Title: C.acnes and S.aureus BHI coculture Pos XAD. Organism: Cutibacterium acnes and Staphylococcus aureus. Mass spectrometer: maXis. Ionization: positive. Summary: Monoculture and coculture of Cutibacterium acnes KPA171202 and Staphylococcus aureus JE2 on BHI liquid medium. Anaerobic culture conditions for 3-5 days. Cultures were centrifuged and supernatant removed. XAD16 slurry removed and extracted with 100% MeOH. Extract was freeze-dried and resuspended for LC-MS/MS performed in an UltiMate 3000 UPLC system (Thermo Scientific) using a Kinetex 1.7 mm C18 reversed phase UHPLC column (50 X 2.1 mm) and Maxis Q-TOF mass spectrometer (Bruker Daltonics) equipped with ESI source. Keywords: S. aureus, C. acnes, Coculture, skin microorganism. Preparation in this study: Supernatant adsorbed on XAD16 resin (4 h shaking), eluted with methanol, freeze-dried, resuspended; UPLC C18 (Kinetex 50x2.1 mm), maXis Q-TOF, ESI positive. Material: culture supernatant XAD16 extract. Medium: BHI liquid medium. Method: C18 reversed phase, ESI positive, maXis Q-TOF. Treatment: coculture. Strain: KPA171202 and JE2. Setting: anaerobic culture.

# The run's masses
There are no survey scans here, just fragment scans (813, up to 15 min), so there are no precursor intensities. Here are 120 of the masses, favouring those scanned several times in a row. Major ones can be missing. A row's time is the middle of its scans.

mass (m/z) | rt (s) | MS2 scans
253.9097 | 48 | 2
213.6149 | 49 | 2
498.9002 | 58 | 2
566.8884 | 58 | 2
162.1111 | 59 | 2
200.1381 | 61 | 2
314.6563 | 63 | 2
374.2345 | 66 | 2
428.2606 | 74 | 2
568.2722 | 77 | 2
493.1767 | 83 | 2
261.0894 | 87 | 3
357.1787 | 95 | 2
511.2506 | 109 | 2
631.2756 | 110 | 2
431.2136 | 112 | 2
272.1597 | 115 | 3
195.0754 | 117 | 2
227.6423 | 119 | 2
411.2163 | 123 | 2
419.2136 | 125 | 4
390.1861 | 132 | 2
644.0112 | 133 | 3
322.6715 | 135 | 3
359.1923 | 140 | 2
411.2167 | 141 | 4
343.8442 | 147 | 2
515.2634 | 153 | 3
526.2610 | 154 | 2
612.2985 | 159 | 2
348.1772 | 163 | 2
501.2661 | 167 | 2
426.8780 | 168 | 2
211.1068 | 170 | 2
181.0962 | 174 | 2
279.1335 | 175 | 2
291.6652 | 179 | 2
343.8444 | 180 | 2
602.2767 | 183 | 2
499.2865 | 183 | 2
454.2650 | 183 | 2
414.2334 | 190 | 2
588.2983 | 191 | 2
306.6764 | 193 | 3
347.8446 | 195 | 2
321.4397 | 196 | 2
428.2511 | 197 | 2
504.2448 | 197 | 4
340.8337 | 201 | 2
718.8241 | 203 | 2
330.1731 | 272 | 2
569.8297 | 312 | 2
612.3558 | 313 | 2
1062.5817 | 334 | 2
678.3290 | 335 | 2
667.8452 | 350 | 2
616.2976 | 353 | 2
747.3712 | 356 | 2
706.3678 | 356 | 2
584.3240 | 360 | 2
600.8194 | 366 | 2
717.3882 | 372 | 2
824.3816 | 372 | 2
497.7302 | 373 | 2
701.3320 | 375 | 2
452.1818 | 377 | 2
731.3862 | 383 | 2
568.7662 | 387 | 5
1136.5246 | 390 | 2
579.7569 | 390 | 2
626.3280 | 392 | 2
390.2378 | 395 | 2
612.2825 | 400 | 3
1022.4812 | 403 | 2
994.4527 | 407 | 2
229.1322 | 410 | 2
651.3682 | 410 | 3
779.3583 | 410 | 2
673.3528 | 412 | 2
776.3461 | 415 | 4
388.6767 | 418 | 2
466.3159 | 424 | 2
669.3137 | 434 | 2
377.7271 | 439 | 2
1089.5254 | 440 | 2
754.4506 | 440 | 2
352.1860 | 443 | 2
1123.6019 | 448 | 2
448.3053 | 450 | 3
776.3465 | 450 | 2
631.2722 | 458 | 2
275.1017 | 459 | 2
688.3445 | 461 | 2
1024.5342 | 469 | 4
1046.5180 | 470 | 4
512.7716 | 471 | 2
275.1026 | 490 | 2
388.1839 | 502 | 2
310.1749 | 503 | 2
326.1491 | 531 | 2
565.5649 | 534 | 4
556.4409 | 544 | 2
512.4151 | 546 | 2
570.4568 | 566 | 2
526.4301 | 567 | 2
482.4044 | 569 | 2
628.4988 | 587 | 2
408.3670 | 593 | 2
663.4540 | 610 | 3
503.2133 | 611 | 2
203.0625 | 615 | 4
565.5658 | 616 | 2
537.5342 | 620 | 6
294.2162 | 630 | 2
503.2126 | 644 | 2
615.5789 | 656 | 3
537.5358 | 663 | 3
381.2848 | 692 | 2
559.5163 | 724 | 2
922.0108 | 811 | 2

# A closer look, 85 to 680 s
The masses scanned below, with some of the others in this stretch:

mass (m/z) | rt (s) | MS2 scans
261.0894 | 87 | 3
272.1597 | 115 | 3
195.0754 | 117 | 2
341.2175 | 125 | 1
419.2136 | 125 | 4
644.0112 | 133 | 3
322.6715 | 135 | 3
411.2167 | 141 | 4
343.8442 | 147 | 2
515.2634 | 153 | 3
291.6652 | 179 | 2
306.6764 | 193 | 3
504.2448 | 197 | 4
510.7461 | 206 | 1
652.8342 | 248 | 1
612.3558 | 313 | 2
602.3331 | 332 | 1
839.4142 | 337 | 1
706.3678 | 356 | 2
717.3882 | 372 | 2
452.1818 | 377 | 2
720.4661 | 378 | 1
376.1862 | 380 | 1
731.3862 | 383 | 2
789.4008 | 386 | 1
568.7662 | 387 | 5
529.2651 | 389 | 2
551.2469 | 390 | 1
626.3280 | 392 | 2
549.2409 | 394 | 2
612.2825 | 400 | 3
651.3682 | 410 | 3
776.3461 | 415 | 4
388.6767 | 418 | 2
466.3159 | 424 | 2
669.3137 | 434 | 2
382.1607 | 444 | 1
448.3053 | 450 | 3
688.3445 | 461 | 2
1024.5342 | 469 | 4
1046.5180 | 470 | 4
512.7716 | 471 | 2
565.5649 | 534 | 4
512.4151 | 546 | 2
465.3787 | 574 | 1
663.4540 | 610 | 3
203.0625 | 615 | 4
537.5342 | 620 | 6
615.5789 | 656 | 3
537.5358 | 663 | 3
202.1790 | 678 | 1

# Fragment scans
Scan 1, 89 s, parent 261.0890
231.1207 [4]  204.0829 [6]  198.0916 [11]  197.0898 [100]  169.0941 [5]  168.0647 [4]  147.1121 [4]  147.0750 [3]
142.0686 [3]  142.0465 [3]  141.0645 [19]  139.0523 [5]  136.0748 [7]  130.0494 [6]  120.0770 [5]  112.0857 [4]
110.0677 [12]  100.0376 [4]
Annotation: Fragments: 197.0898 C9H13N2O3+, 147.1121 C6H15N2O2+, 141.0645 C6H9N2O2+, 139.0523 C3H11N2O2S+, 136.0748 C8H10NO+, 130.0494 C5H8NO3+. Best ion formula, uncertain: C10H17N2O4S+. Confidence 0.50.

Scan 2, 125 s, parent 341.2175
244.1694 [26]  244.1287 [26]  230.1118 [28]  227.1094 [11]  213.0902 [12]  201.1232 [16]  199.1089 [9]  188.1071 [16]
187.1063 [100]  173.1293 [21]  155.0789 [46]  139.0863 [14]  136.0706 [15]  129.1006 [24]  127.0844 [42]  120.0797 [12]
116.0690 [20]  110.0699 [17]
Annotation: Likely formula C16H28N4O4 ([M+H]+, ion C16H29N4O4+). Confidence 0.75.

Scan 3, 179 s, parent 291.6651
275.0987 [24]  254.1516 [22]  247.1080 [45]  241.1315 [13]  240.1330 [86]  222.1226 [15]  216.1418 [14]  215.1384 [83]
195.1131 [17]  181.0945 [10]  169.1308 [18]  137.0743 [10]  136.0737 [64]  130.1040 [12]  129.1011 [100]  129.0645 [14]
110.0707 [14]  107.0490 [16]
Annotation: No confident formula. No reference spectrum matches.

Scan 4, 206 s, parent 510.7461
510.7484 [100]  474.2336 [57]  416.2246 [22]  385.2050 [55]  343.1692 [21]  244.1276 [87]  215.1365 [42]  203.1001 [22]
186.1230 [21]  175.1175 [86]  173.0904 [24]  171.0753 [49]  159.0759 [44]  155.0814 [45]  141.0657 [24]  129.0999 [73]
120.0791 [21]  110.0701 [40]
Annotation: Small ions: 173.0904 C7H13N2O3+, 110.0701 C5H8N3+. Often a marker: 110.0701 (histidine immonium); isomers are possible. No confident formula. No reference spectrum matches.

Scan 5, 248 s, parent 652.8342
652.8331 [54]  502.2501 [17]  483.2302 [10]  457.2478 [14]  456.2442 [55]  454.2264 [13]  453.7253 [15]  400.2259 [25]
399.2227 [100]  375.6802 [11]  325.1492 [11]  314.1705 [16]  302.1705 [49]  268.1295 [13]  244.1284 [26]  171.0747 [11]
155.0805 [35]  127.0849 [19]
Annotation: Small ions: 171.0747 C7H11N2O3+. No confident formula. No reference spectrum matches.

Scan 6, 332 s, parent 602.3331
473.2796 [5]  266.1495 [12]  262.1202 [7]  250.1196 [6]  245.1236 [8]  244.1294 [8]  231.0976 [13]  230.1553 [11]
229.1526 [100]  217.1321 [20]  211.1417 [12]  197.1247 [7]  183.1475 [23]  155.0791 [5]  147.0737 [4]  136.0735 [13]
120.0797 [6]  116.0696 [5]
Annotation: Small ions: 120.0797 C8H10N+, 116.0696 C5H10NO2+. No confident formula. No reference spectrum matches.

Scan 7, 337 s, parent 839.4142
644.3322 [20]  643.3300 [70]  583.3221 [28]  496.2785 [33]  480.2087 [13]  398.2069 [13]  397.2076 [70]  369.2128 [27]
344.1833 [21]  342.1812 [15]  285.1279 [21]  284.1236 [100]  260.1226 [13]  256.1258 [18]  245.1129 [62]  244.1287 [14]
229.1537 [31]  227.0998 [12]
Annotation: No confident formula. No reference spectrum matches.

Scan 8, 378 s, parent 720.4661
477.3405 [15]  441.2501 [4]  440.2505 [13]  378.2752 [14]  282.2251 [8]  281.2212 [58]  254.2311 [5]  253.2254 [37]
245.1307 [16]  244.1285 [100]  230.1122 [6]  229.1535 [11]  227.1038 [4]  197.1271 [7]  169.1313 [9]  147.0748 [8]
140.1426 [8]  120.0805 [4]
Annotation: Small ions: 147.0748 C5H11N2O3+, 140.1426 C9H18N+. No confident formula. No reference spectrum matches.

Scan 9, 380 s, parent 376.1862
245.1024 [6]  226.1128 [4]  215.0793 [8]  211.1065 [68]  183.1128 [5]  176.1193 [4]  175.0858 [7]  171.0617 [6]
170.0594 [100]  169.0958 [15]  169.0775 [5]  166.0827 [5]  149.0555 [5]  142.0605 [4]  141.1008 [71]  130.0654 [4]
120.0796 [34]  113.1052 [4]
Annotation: Assigned ions: 215.0793 C12H11N2O2+, 211.1065 C10H15N2O3+, 170.0594 C11H8NO+, 169.0958 C8H13N2O2+, 141.1008 C7H13N2O+, 120.0796 C8H10N+. Likely formula C19H25N3O5 ([M+H]+, ion C19H26N3O5+). Confidence 0.84. Class: Carboxylic acids and derivatives.
Candidates for C19H25N3O5 [M+H]+, with the chance of each: 0.16 CC(C)CC1NC(=O)C(CC(=O)NC(Cc2ccccc2)C(=O)O)NC1=O (in silico); 0.84 other

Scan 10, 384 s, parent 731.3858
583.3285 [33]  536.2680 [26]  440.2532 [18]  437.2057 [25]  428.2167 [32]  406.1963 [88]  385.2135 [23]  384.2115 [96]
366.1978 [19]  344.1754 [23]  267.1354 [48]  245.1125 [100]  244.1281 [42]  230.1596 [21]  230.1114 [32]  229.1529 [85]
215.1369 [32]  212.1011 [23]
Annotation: No confident formula. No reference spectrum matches.

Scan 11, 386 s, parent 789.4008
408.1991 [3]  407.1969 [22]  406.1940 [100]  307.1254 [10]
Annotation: Best ion formula, uncertain: C36H58N6NaO12+. Confidence 0.51.

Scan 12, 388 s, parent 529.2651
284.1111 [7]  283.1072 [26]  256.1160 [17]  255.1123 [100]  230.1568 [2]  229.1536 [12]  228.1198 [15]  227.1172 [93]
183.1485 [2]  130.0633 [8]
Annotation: Best ion formula, uncertain: C27H37N4O7+. This ion alone may not settle the call. Confidence 0.87.

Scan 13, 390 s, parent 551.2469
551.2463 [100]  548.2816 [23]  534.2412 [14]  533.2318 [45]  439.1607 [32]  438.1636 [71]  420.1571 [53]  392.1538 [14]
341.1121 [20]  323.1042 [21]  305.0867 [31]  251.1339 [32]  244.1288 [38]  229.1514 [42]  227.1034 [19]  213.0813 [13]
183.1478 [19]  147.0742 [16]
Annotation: Mass differences fit H2O to 533.2318. Likely formula C27H36N4O7 ([M+Na]+, ion C27H36N4NaO7+). This scan alone may not settle the call. Confidence 0.80.

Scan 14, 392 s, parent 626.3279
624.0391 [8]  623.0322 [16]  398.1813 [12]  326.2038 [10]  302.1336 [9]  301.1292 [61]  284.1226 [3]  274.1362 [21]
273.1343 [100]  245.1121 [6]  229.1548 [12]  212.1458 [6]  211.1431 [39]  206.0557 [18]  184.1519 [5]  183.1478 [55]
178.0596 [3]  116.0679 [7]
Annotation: Assigned product ions: 211.1431 C11H19N2O2+, 183.1478 C10H19N2O+. Likely formula C31H43N7O7 ([M+H]+, ion C31H44N7O7+). Confidence 0.85.

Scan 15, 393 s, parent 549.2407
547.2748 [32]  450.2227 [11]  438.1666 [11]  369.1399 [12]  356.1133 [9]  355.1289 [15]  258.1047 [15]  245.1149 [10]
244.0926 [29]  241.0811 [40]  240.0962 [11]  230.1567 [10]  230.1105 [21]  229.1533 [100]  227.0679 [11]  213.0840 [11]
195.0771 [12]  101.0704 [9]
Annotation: Small ions: 101.0704 C4H9N2O+. No confident formula. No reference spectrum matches.

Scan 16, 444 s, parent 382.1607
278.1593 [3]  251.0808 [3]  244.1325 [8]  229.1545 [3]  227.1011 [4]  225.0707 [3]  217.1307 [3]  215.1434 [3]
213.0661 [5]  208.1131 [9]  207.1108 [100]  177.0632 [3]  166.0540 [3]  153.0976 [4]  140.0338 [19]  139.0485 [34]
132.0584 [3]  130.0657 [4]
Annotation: Small ions: 140.0338 C6H6NO3+, 139.0485 C6H7N2O2+. No confident formula. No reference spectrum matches.

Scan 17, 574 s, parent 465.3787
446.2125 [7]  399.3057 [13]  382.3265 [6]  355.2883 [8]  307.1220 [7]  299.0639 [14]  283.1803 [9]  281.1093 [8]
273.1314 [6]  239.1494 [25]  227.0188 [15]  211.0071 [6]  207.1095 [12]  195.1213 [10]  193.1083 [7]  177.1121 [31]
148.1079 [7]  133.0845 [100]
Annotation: Fragment formulas: 399.3057 C23H43O5+, 195.1213 C8H19O5+. Best ion formula, uncertain: C25H53O7+. Confidence 0.58.
Candidates for C25H52O7 [M+H]+, with the chance of each: 0.38 CCCCCCCCCCCCCOCCOCCOCCOCCOCCOCCO; 0.62 other

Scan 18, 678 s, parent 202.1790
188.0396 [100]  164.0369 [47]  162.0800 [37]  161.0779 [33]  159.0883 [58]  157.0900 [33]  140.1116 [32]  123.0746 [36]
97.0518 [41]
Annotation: Best ion formula, uncertain: C11H24NO2+. Much of the strong signal is not assigned to this ion.

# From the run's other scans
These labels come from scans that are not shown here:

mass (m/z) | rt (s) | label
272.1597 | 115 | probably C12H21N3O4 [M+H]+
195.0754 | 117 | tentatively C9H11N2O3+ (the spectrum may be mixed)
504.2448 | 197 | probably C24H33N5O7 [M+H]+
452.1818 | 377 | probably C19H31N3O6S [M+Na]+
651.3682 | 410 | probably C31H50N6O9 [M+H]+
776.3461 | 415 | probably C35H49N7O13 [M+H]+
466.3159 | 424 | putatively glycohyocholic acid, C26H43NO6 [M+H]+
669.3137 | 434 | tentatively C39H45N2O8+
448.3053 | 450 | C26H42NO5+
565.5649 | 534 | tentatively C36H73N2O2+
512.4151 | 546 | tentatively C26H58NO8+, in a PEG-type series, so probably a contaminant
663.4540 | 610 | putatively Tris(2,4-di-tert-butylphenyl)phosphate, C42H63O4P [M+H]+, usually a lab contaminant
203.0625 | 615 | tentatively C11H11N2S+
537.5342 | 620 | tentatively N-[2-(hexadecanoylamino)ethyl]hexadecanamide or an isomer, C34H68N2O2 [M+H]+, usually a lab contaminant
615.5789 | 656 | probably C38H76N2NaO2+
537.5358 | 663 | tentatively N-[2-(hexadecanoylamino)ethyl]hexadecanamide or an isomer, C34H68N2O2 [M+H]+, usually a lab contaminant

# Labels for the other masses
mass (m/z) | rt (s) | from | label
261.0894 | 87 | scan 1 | tentatively C10H17N2O4S+
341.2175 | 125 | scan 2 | probably C16H28N4O4 [M+H]+
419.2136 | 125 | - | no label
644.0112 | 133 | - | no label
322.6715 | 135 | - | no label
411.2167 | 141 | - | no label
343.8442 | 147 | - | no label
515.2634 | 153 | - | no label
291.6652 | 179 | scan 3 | no label
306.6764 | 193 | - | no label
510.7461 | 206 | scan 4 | no label
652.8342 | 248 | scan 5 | no label
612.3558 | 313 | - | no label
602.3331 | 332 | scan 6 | no label
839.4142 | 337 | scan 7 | no label
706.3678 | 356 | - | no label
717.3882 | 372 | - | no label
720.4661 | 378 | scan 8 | no label
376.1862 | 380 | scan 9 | probably C19H25N3O5 [M+H]+
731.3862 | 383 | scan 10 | no label
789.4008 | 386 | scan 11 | tentatively C36H58N6NaO12+
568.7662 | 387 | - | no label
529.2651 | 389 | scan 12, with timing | probably [M+H]+ of the molecule that gives 551.2469 (C27H36N4O7)
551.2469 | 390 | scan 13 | probably C27H36N4O7 [M+Na]+
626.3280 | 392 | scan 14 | probably C31H43N7O7 [M+H]+
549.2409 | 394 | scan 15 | no label
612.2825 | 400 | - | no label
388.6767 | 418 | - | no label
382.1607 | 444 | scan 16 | no label
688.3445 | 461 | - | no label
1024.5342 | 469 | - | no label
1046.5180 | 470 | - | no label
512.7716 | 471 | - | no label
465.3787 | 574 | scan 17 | tentatively C25H53O7+
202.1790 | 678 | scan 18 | tentatively C11H24NO2+ (the spectrum may be mixed)

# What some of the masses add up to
- At 390 s, 2 masses probably come from one molecule, C27H36N4O7: 551.2469 [M+Na]+ and 529.2651 [M+H]+.